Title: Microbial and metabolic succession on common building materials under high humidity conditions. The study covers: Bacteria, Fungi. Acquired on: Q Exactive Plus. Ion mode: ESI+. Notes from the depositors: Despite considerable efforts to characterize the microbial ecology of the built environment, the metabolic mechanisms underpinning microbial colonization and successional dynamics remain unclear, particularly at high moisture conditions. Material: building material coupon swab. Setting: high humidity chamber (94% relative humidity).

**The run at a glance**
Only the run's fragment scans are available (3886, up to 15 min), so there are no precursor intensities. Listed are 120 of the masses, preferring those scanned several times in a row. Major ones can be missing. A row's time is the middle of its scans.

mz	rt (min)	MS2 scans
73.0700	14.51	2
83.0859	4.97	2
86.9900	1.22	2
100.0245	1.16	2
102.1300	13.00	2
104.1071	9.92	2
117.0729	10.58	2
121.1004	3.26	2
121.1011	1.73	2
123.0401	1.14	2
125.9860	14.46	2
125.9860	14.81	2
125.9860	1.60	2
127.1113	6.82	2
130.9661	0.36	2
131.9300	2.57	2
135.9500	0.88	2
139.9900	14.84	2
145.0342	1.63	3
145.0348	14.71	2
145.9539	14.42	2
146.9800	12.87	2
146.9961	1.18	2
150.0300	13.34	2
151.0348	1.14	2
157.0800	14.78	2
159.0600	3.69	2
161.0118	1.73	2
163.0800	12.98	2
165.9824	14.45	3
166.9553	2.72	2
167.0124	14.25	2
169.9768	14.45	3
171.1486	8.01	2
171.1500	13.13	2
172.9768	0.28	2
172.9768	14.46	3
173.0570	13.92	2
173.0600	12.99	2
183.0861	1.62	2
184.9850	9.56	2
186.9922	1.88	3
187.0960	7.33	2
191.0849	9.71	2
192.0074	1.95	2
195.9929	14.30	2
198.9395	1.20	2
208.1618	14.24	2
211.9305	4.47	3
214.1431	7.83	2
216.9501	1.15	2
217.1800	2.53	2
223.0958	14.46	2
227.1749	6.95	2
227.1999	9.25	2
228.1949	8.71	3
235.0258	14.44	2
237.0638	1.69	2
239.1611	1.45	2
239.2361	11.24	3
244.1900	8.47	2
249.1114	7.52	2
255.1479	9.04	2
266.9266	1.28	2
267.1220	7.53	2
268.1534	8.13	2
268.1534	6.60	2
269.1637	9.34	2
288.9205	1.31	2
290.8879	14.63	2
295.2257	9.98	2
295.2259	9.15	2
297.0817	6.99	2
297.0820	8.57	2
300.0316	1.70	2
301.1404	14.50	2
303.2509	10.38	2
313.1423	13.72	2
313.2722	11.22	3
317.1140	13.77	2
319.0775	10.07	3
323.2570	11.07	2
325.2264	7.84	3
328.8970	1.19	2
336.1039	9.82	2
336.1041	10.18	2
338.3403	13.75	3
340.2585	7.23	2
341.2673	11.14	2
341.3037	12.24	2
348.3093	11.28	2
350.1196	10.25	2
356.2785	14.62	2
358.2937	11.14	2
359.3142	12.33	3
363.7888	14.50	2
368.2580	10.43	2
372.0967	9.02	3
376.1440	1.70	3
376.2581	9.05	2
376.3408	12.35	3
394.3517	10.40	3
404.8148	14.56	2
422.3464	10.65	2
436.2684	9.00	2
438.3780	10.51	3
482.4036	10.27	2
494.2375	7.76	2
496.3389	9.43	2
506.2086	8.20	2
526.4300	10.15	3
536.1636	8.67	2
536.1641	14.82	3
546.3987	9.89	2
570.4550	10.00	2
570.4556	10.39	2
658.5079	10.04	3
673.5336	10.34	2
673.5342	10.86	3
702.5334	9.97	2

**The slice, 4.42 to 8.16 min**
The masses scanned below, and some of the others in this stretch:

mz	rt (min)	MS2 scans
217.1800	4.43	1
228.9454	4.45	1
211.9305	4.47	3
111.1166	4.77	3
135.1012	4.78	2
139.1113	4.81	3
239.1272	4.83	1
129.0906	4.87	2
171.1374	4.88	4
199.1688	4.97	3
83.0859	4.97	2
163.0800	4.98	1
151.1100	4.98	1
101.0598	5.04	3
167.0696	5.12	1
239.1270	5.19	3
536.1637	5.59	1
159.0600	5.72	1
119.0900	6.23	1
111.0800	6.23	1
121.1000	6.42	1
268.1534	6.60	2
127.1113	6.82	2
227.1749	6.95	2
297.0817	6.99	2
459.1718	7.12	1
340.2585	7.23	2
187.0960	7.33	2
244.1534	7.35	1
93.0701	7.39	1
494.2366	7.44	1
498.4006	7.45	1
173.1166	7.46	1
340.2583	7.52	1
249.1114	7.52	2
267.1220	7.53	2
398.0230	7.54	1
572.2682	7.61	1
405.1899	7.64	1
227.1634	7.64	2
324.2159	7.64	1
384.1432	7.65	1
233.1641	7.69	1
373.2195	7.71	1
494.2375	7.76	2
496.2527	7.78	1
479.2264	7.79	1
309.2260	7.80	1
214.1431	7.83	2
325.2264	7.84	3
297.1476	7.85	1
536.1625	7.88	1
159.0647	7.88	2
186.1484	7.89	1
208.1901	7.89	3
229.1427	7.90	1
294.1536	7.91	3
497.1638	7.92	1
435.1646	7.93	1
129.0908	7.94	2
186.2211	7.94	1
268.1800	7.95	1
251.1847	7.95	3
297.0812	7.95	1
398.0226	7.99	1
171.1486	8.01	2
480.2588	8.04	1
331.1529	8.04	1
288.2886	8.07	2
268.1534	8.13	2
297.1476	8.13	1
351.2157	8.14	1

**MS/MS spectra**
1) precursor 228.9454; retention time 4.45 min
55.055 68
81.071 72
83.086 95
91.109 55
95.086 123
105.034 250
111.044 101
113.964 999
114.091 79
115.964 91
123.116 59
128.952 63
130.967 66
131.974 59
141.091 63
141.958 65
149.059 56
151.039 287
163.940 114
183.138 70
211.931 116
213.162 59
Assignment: Likely inorganic or metal-containing ion. A better scan would help confirm this. Estimated probability 0.78.

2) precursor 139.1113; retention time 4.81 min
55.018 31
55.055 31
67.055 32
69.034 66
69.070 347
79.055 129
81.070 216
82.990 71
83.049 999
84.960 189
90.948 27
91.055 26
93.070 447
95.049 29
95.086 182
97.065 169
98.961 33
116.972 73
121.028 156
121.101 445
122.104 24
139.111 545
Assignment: The ion is C9H15O+. Estimated probability 1.00.
Annotated peaks:
  139.111: C9H15O+ (precursor)
  121.101: C9H13+ (loss of H2O)
  97.065: C6H9O+ (loss of C3H6)
  95.086: C7H11+ (loss of C2H4O)
  93.070: C7H9+ (loss of C2H6O)
  83.049: C5H7O+ (loss of C4H8)
  81.070: C6H9+ (loss of C3H6O)
  79.055: C6H7+ (loss of C3H8O)
  69.070: C5H9+ (loss of C4H6O)
  69.034: C4H5O+ (loss of C5H10)

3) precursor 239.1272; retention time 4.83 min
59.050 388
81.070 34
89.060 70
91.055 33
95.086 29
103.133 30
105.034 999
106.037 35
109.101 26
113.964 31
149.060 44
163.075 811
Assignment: Likely formula C13H18O4 ([M+H]+, ion C13H19O4+). Estimated probability 0.98.
Candidates for C13H18O4 [M+H]+, with the chance of each:
  2-[2-(2-methoxyethoxy)ethoxy]-1-phenylethanone, COCCOCCOCC(=O)c1ccccc1 (14%)
  1-(2-hydroxypropoxy)propan-2-yl benzoate, CC(O)COCC(C)OC(=O)c1ccccc1 (9%)
  not listed (77%)
Annotated peaks:
  163.075: C10H11O2+ (loss of C3H8O2)
  149.060: C9H9O2+ (loss of C4H10O2)
  105.034: C7H5O+ (loss of C6H14O3)
  89.060: C4H9O2+ (loss of C9H10O2)
  59.050: C3H7O+ (loss of C10H12O3)

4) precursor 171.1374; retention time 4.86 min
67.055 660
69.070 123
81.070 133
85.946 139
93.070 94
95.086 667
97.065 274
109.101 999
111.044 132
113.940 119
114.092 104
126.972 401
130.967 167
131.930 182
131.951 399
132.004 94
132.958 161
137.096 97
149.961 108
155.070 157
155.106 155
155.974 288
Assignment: Likely formula C10H18O2 ([M+H]+, ion C10H19O2+). Estimated probability 0.97.
Annotated peaks:
  155.106: C9H15O2+ (loss of CH4)
  137.096: C9H13O+
  109.101: C8H13+ (loss of C2H6O2)
  97.065: C6H9O+ (loss of C4H10O)
  95.086: C7H11+ (loss of C3H8O2)
  93.070: C7H9+
  81.070: C6H9+ (loss of C4H10O2)
  69.070: C5H9+ (loss of C5H10O2)
  67.055: C5H7+ (loss of C5H12O2)

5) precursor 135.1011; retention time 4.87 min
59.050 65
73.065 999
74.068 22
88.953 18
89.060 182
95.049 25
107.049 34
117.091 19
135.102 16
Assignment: The ion is C6H15O3+. Estimated probability 1.00. Likely class: Organooxygen compounds.
Annotated peaks:
  135.102: C6H15O3+ (precursor)
  89.060: C4H9O2+ (loss of C2H6O)
  73.065: C4H9O+ (loss of C2H6O2)
  59.050: C3H7O+ (loss of C3H8O2)

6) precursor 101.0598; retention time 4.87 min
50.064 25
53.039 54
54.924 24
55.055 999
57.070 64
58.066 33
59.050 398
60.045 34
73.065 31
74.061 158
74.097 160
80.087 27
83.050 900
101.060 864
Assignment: The ion is C5H9O2+. Estimated probability 1.00.
Annotated peaks:
  101.060: C5H9O2+ (precursor)
  83.050: C5H7O+ (loss of H2O)
  59.050: C3H7O+ (loss of C2H2O)
  57.070: C4H9+ (loss of CO2)
  55.055: C4H7+ (loss of CH2O2)
  53.039: C4H5+ (loss of CH4O2)

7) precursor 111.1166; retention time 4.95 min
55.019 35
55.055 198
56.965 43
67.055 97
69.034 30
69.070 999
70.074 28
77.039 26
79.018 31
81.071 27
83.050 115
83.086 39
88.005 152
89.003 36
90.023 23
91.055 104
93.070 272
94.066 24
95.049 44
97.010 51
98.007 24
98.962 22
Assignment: The ion is C8H15+. Estimated probability 1.00.
Annotated peaks:
  69.070: C5H9+ (loss of C3H6)
  67.055: C5H7+ (loss of C3H8)
  55.055: C4H7+ (loss of C4H8)

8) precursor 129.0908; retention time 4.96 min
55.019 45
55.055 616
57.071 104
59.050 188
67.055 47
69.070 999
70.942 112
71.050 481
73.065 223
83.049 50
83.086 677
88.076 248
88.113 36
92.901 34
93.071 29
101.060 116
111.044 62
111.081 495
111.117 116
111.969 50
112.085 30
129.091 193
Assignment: Likely formula C7H12O2 ([M+H]+, ion C7H13O2+). Estimated probability 0.92.
Annotated peaks:
  129.091: C7H13O2+ (precursor)
  111.081: C7H11O+ (loss of H2O)
  101.060: C5H9O2+ (loss of C2H4)
  83.086: C6H11+ (loss of CH2O2)
  83.049: C5H7O+ (loss of C2H6O)
  73.065: C4H9O+ (loss of C3H4O)
  71.050: C4H7O+ (loss of C3H6O)
  69.070: C5H9+ (loss of C2H4O2)
  67.055: C5H7+ (loss of C2H6O2)
  59.050: C3H7O+ (loss of C4H6O)
  57.071: C4H9+ (loss of C3H4O2)
  55.055: C4H7+ (loss of C3H6O2)
  55.019: C3H3O+ (loss of C4H10O)

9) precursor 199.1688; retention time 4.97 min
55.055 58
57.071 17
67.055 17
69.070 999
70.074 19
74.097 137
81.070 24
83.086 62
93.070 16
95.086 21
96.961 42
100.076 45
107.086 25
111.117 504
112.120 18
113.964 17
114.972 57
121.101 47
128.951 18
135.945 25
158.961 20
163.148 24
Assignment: Likely formula C12H22O2 ([M+H]+, ion C12H23O2+). Estimated probability 0.90.
Annotated peaks:
  121.101: C9H13+
  111.117: C8H15+ (loss of C4H8O2)
  83.086: C6H11+ (loss of C6H12O2)
  69.070: C5H9+ (loss of C7H14O2)
  55.055: C4H7+ (loss of C8H16O2)

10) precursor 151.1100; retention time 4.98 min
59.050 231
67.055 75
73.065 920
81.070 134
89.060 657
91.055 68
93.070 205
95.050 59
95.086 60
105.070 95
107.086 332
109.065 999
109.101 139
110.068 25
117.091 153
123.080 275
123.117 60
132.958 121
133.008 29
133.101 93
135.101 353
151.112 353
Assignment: The ion is C10H15O+. Estimated probability 0.92.
Annotated peaks:
  151.112: C10H15O+ (precursor)
  133.101: C10H13+ (loss of H2O)
  123.117: C9H15+ (loss of CO)
  123.080: C8H11O+ (loss of C2H4)
  109.101: C8H13+ (loss of C2H2O)
  109.065: C7H9O+ (loss of C3H6)
  107.086: C8H11+ (loss of C2H4O)
  105.070: C8H9+ (loss of C2H6O)
  95.086: C7H11+ (loss of C3H4O)
  95.050: C6H7O+ (loss of C4H8)
  93.070: C7H9+ (loss of C3H6O)
  91.055: C7H7+ (loss of C3H8O)
  81.070: C6H9+ (loss of C4H6O)
  73.065: C4H9O+ (loss of C6H6)
  67.055: C5H7+ (loss of C5H8O)
  59.050: C3H7O+ (loss of C7H8)

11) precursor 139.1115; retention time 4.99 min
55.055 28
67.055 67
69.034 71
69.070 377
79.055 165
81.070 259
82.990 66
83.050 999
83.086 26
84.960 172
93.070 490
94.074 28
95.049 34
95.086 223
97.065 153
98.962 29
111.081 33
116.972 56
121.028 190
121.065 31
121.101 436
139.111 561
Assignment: The ion is C9H15O+. Estimated probability 1.00.
Annotated peaks:
  139.111: C9H15O+ (precursor)
  121.101: C9H13+ (loss of H2O)
  97.065: C6H9O+ (loss of C3H6)
  95.086: C7H11+ (loss of C2H4O)
  93.070: C7H9+ (loss of C2H6O)
  83.050: C5H7O+ (loss of C4H8)
  81.070: C6H9+ (loss of C3H6O)
  79.055: C6H7+ (loss of C3H8O)
  69.070: C5H9+ (loss of C4H6O)
  69.034: C4H5O+ (loss of C5H10)
  67.055: C5H7+ (loss of C4H8O)

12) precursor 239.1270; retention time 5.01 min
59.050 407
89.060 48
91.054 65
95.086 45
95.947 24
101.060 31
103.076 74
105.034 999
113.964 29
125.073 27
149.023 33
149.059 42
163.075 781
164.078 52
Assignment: Likely formula C13H18O4 ([M+H]+, ion C13H19O4+). Estimated probability 0.99.
Candidates for C13H18O4 [M+H]+, with the chance of each:
  2-[2-(2-methoxyethoxy)ethoxy]-1-phenylethanone, COCCOCCOCC(=O)c1ccccc1 (14%)
  1-(2-hydroxypropoxy)propan-2-yl benzoate, CC(O)COCC(C)OC(=O)c1ccccc1 (9%)
  not listed (77%)
Annotated peaks:
  163.075: C10H11O2+ (loss of C3H8O2)
  149.059: C9H9O2+ (loss of C4H10O2)
  105.034: C7H5O+ (loss of C6H14O3)
  103.076: C5H11O2+ (loss of C8H8O2)
  95.086: C7H11+ (loss of C6H8O4)
  91.054: C7H7+ (loss of C6H12O4)
  89.060: C4H9O2+ (loss of C9H10O2)
  59.050: C3H7O+ (loss of C10H12O3)

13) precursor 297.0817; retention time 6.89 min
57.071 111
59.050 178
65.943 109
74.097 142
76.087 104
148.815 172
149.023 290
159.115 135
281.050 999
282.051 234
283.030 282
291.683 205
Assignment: Likely siloxane background ion. A better scan would help confirm this. Estimated probability 0.93.

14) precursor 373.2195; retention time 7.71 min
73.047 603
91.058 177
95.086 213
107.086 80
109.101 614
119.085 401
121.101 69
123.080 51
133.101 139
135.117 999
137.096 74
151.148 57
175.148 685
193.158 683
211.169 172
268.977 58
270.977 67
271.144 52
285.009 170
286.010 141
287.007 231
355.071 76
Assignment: Likely formula C19H32O7 ([M+H]+, ion C19H33O7+). Estimated probability 0.92. Likely class: Fatty Acyls.
Candidates for C19H32O7 [M+H]+, with the chance of each:
  CC1=CC(=O)CC(C)(C)C1CCC(C)OC1OC(CO)C(O)C(O)C1O (12%)
  not listed (88%)
Annotated peaks:
  211.169: C13H23O2+ (loss of C6H10O5)
  193.158: C13H21O+ (loss of C6H12O6)
  175.148: C13H19+ (loss of C6H14O7)
  151.148: C11H19+
  137.096: C9H13O+
  135.117: C10H15+
  133.101: C10H13+
  123.080: C8H11O+
  121.101: C9H13+
  119.085: C9H11+
  109.101: C8H13+
  107.086: C8H11+
  95.086: C7H11+

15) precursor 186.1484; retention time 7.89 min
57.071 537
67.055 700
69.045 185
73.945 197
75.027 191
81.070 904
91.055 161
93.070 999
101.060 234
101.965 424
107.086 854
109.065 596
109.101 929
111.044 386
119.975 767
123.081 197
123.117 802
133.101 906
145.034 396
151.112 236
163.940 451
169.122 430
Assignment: Likely formula C10H16O2 ([M+NH4]+, ion C10H20NO2+). Estimated probability 0.97.
Annotated peaks:
  169.122: C10H17O2+ (loss of NH3)
  151.112: C10H15O+ (loss of H2O + NH3)
  133.101: C10H13+ (loss of 2 H2O + NH3)
  123.117: C9H15+ (loss of CH5NO2)
  123.081: C8H11O+
  109.101: C8H13+ (loss of C2H7NO2)
  109.065: C7H9O+
  107.086: C8H11+
  101.060: C5H9O2+ (loss of C5H11N)
  93.070: C7H9+
  91.055: C7H7+
  81.070: C6H9+ (loss of C4H11NO2)
  67.055: C5H7+ (loss of C5H13NO2)
  57.071: C4H9+ (loss of C6H11NO2)

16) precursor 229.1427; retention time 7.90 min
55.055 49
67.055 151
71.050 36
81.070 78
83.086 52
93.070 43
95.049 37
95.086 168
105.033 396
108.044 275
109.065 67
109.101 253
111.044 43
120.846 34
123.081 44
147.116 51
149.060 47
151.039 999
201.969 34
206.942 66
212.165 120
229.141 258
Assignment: Tentative composition C12H21O4+. A better scan would help confirm this.

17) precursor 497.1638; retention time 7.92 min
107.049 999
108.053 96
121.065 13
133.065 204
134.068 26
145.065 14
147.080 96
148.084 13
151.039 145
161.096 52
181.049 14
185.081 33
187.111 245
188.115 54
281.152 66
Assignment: Likely formula C23H28O12 ([M+H]+, ion C23H29O12+). Estimated probability 0.92. Likely class: Tannins. A better scan would help confirm this.
Candidates for C23H28O12 [M+H]+, with the chance of each:
  COc1cc(C(=O)OCC2OC(Oc3cc(OC)c(OC)c(OC)c3)C(O)C(O)C2O)ccc1O (11%)
  not listed (89%)
Annotated peaks:
  281.152: C19H21O2+
  187.111: C13H15O+
  161.096: C11H13O+
  151.039: C8H7O3+
  147.080: C10H11O+
  133.065: C9H9O+
  107.049: C7H7O+

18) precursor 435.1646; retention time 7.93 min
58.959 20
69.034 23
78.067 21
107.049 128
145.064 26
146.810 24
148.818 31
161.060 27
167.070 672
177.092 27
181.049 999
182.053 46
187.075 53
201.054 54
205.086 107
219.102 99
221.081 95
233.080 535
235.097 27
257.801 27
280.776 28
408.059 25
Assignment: Tentatively Ciwujiatone, COc1cc(C(=O)C2COC(c3cc(OC)c(O)c(OC)c3)C2CO)cc(OC)c1O (C22H26O9, [M+H]+). Estimated probability 0.63. Likely class: Furanoid lignans.
Candidates for C22H26O9 [M+H]+, with the chance of each:
  Ciwujiatone, COc1cc(C(=O)C2COC(c3cc(OC)c(O)c(OC)c3)C2CO)cc(OC)c1O (63%)
  not listed (37%)
Annotated peaks:
  233.080: C13H13O4+
  221.081: C12H13O4+
  219.102: C13H15O3+
  205.086: C12H13O3+
  201.054: C12H9O3+
  187.075: C12H11O2+
  181.049: C9H9O4+
  167.070: C9H11O3+
  107.049: C7H7O+

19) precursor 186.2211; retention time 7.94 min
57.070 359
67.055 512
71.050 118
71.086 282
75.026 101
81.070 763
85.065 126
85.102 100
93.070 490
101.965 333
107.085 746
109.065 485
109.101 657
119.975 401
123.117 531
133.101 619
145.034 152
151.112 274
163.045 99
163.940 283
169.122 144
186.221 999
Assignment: The ion is C12H28N+. Much of the strong signal is not assigned to this ion.

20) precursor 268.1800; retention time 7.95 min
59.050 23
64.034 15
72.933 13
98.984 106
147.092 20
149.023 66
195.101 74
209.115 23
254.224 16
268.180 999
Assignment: Tentative composition C17H22N3+.

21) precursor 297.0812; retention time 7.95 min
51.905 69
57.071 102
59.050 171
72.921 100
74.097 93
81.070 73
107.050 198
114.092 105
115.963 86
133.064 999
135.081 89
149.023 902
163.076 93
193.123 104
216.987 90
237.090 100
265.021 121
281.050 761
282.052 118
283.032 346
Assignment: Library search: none. No confident formula. By mass alone: 135.081 C9H11O+, 107.050 C7H7O+, 81.070 C6H9+, 74.097 C4H12N+, 59.050 C3H7O+, 57.071 C4H9+.

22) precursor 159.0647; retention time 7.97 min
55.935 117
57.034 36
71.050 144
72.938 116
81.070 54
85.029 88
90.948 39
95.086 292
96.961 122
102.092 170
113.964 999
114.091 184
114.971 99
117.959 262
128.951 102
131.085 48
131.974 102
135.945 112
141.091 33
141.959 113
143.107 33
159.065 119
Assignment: The ion is C7H11O4+. A better scan would help confirm this. Much of the strong signal is not assigned to this ion.

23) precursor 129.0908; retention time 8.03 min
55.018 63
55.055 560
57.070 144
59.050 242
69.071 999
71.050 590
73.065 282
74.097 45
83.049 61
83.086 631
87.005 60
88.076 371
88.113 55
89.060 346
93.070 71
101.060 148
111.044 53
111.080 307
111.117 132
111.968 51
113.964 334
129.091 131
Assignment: Likely formula C7H12O2 ([M+H]+, ion C7H13O2+). Estimated probability 0.89.
Annotated peaks:
  129.091: C7H13O2+ (precursor)
  111.080: C7H11O+ (loss of H2O)
  101.060: C5H9O2+ (loss of C2H4)
  93.070: C7H9+ (loss of 2 H2O)
  83.086: C6H11+ (loss of CH2O2)
  83.049: C5H7O+ (loss of C2H6O)
  73.065: C4H9O+ (loss of C3H4O)
  71.050: C4H7O+ (loss of C3H6O)
  69.071: C5H9+ (loss of C2H4O2)
  59.050: C3H7O+ (loss of C4H6O)
  57.070: C4H9+ (loss of C3H4O2)
  55.055: C4H7+ (loss of C3H6O2)
  55.018: C3H3O+ (loss of C4H10O)

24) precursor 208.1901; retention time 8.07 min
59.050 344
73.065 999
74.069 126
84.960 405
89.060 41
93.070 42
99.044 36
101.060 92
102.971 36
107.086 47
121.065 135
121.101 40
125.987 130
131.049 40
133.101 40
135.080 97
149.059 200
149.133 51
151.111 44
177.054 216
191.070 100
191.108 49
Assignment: Tentative composition C10H26NO3+. Estimated probability 0.68.
Annotated peaks:
  107.086: C8H11+
  101.060: C5H9O2+
  93.070: C7H9+
  89.060: C4H9O2+
  73.065: C4H9O+
  59.050: C3H7O+

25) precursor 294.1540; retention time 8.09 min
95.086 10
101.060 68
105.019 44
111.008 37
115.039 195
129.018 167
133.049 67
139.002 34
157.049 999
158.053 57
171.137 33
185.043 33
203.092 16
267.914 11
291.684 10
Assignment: Likely Triethyl citrate, CCOC(=O)CC(O)(CC(=O)OCC)C(=O)OCC (C12H20O7, [M+NH4]+). Estimated probability 0.86. Likely class: Carboxylic acids and derivatives.
Candidates for C12H20O7 [M+NH4]+, with the chance of each:
  Triethyl citrate, CCOC(=O)CC(O)(CC(=O)OCC)C(=O)OCC (86%)
  not listed (14%)
Annotated peaks:
  157.049: C7H9O4+
  133.049: C5H9O4+ (loss of C7H15NO3)
  129.018: C5H5O4+
  115.039: C5H7O3+ (loss of C7H17NO4)
  105.019: C3H5O4+ (loss of C9H19NO3)
  101.060: C5H9O2+ (loss of C7H15NO5)

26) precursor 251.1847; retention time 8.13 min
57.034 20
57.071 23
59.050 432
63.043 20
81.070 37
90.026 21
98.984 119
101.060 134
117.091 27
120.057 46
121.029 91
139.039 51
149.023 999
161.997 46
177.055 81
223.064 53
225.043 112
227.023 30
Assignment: Tentative composition C12H27O5+. This spectrum alone may not be enough to confirm it. Much of the strong signal is not assigned to this ion.

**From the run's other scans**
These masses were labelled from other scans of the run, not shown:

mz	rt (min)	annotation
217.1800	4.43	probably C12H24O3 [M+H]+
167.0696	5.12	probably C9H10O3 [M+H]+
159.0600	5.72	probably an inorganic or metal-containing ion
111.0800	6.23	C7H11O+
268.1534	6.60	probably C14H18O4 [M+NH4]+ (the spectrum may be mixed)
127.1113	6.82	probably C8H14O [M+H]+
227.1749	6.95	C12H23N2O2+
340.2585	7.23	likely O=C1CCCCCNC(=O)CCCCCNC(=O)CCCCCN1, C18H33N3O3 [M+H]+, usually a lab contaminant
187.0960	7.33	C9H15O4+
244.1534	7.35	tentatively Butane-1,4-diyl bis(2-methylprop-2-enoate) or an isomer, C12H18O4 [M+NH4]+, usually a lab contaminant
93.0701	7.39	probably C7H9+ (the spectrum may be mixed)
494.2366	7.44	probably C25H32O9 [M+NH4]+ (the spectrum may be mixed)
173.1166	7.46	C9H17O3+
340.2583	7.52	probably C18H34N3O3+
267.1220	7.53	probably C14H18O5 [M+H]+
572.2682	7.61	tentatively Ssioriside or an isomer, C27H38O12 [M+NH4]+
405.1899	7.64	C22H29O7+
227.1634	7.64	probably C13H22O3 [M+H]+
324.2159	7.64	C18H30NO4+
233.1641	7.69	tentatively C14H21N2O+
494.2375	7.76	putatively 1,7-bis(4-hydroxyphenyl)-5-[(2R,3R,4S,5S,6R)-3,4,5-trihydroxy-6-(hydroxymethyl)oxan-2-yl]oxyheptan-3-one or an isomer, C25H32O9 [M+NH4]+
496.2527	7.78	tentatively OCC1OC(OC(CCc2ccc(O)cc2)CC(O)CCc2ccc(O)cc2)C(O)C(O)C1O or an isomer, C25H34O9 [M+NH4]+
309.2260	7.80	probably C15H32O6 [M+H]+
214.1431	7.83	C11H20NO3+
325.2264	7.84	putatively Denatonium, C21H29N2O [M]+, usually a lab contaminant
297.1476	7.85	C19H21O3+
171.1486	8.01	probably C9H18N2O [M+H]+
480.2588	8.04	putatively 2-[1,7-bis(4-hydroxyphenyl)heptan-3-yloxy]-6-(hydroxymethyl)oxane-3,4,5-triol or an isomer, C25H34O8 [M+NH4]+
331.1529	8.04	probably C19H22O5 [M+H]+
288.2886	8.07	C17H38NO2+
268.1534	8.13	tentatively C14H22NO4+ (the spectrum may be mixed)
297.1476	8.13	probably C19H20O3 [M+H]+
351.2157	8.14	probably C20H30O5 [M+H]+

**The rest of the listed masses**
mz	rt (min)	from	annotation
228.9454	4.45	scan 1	probably an inorganic or metal-containing ion
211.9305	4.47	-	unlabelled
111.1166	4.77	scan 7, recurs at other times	C8H15+ (perhaps background, or a peak's tail)
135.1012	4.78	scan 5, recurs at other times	C6H15O3+ (perhaps background, or a peak's tail)
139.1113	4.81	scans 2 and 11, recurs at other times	C9H15O+ (perhaps background, or a peak's tail)
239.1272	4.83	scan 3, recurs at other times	probably C13H18O4 [M+H]+ (perhaps background, or a peak's tail)
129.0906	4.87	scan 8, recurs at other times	probably C7H12O2 [M+H]+ (perhaps background, or a peak's tail)
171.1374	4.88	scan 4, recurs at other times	probably C10H18O2 [M+H]+ (perhaps background, or a peak's tail)
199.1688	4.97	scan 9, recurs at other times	probably C12H22O2 [M+H]+ (perhaps background, or a peak's tail)
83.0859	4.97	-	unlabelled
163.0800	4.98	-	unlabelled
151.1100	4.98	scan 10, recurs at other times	C10H15O+ (perhaps background, or a peak's tail)
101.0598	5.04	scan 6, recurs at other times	C5H9O2+ (perhaps background, or a peak's tail)
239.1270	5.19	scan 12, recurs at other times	probably C13H18O4 [M+H]+ (perhaps background, or a peak's tail)
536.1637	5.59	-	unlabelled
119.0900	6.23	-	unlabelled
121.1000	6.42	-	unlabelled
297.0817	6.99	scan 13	probably a siloxane background ion
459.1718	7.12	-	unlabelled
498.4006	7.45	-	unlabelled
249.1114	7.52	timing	probably [M+H-H2O]+ of the molecule that gives 267.1220 (C14H18O5)
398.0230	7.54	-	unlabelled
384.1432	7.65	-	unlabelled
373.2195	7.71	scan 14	probably C19H32O7 [M+H]+
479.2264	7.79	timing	probably [M+H]+ of the molecule that gives 496.2527 (C25H34O9)
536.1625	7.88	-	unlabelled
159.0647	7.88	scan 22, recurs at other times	probably C7H11O4+ (the spectrum may be mixed) (perhaps background, or a peak's tail)
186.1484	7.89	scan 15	probably C10H16O2 [M+NH4]+
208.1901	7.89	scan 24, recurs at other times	tentatively C10H26NO3+ (perhaps background, or a peak's tail)
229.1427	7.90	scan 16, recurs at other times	tentatively C12H21O4+ (perhaps background, or a peak's tail)
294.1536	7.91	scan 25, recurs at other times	likely Triethyl citrate, C12H20O7 [M+NH4]+, usually a lab contaminant (perhaps background, or a peak's tail)
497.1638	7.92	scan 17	probably C23H28O12 [M+H]+
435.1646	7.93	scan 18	tentatively Ciwujiatone, C22H26O9 [M+H]+
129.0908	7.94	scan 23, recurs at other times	probably C7H12O2 [M+H]+ (perhaps background, or a peak's tail)
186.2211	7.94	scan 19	probably C12H28N+ (the spectrum may be mixed)
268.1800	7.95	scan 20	tentatively C17H22N3+
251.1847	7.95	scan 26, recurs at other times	tentatively C12H27O5+ (the spectrum may be mixed) (perhaps background, or a peak's tail)
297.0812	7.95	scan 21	unlabelled
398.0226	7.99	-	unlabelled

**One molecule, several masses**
- At 7.53 min, 2 masses probably come from one molecule, C14H18O5: 267.1220 [M+H]+ and 249.1114 [M+H-H2O]+.
- At 7.78 min, 2 masses probably come from one molecule, tentatively OCC1OC(OC(CCc2ccc(O)cc2)CC(O)CCc2ccc(O)cc2)C(O)C(O)C1O or an isomer (C25H34O9): 496.2527 [M+NH4]+ and 479.2264 [M+H]+.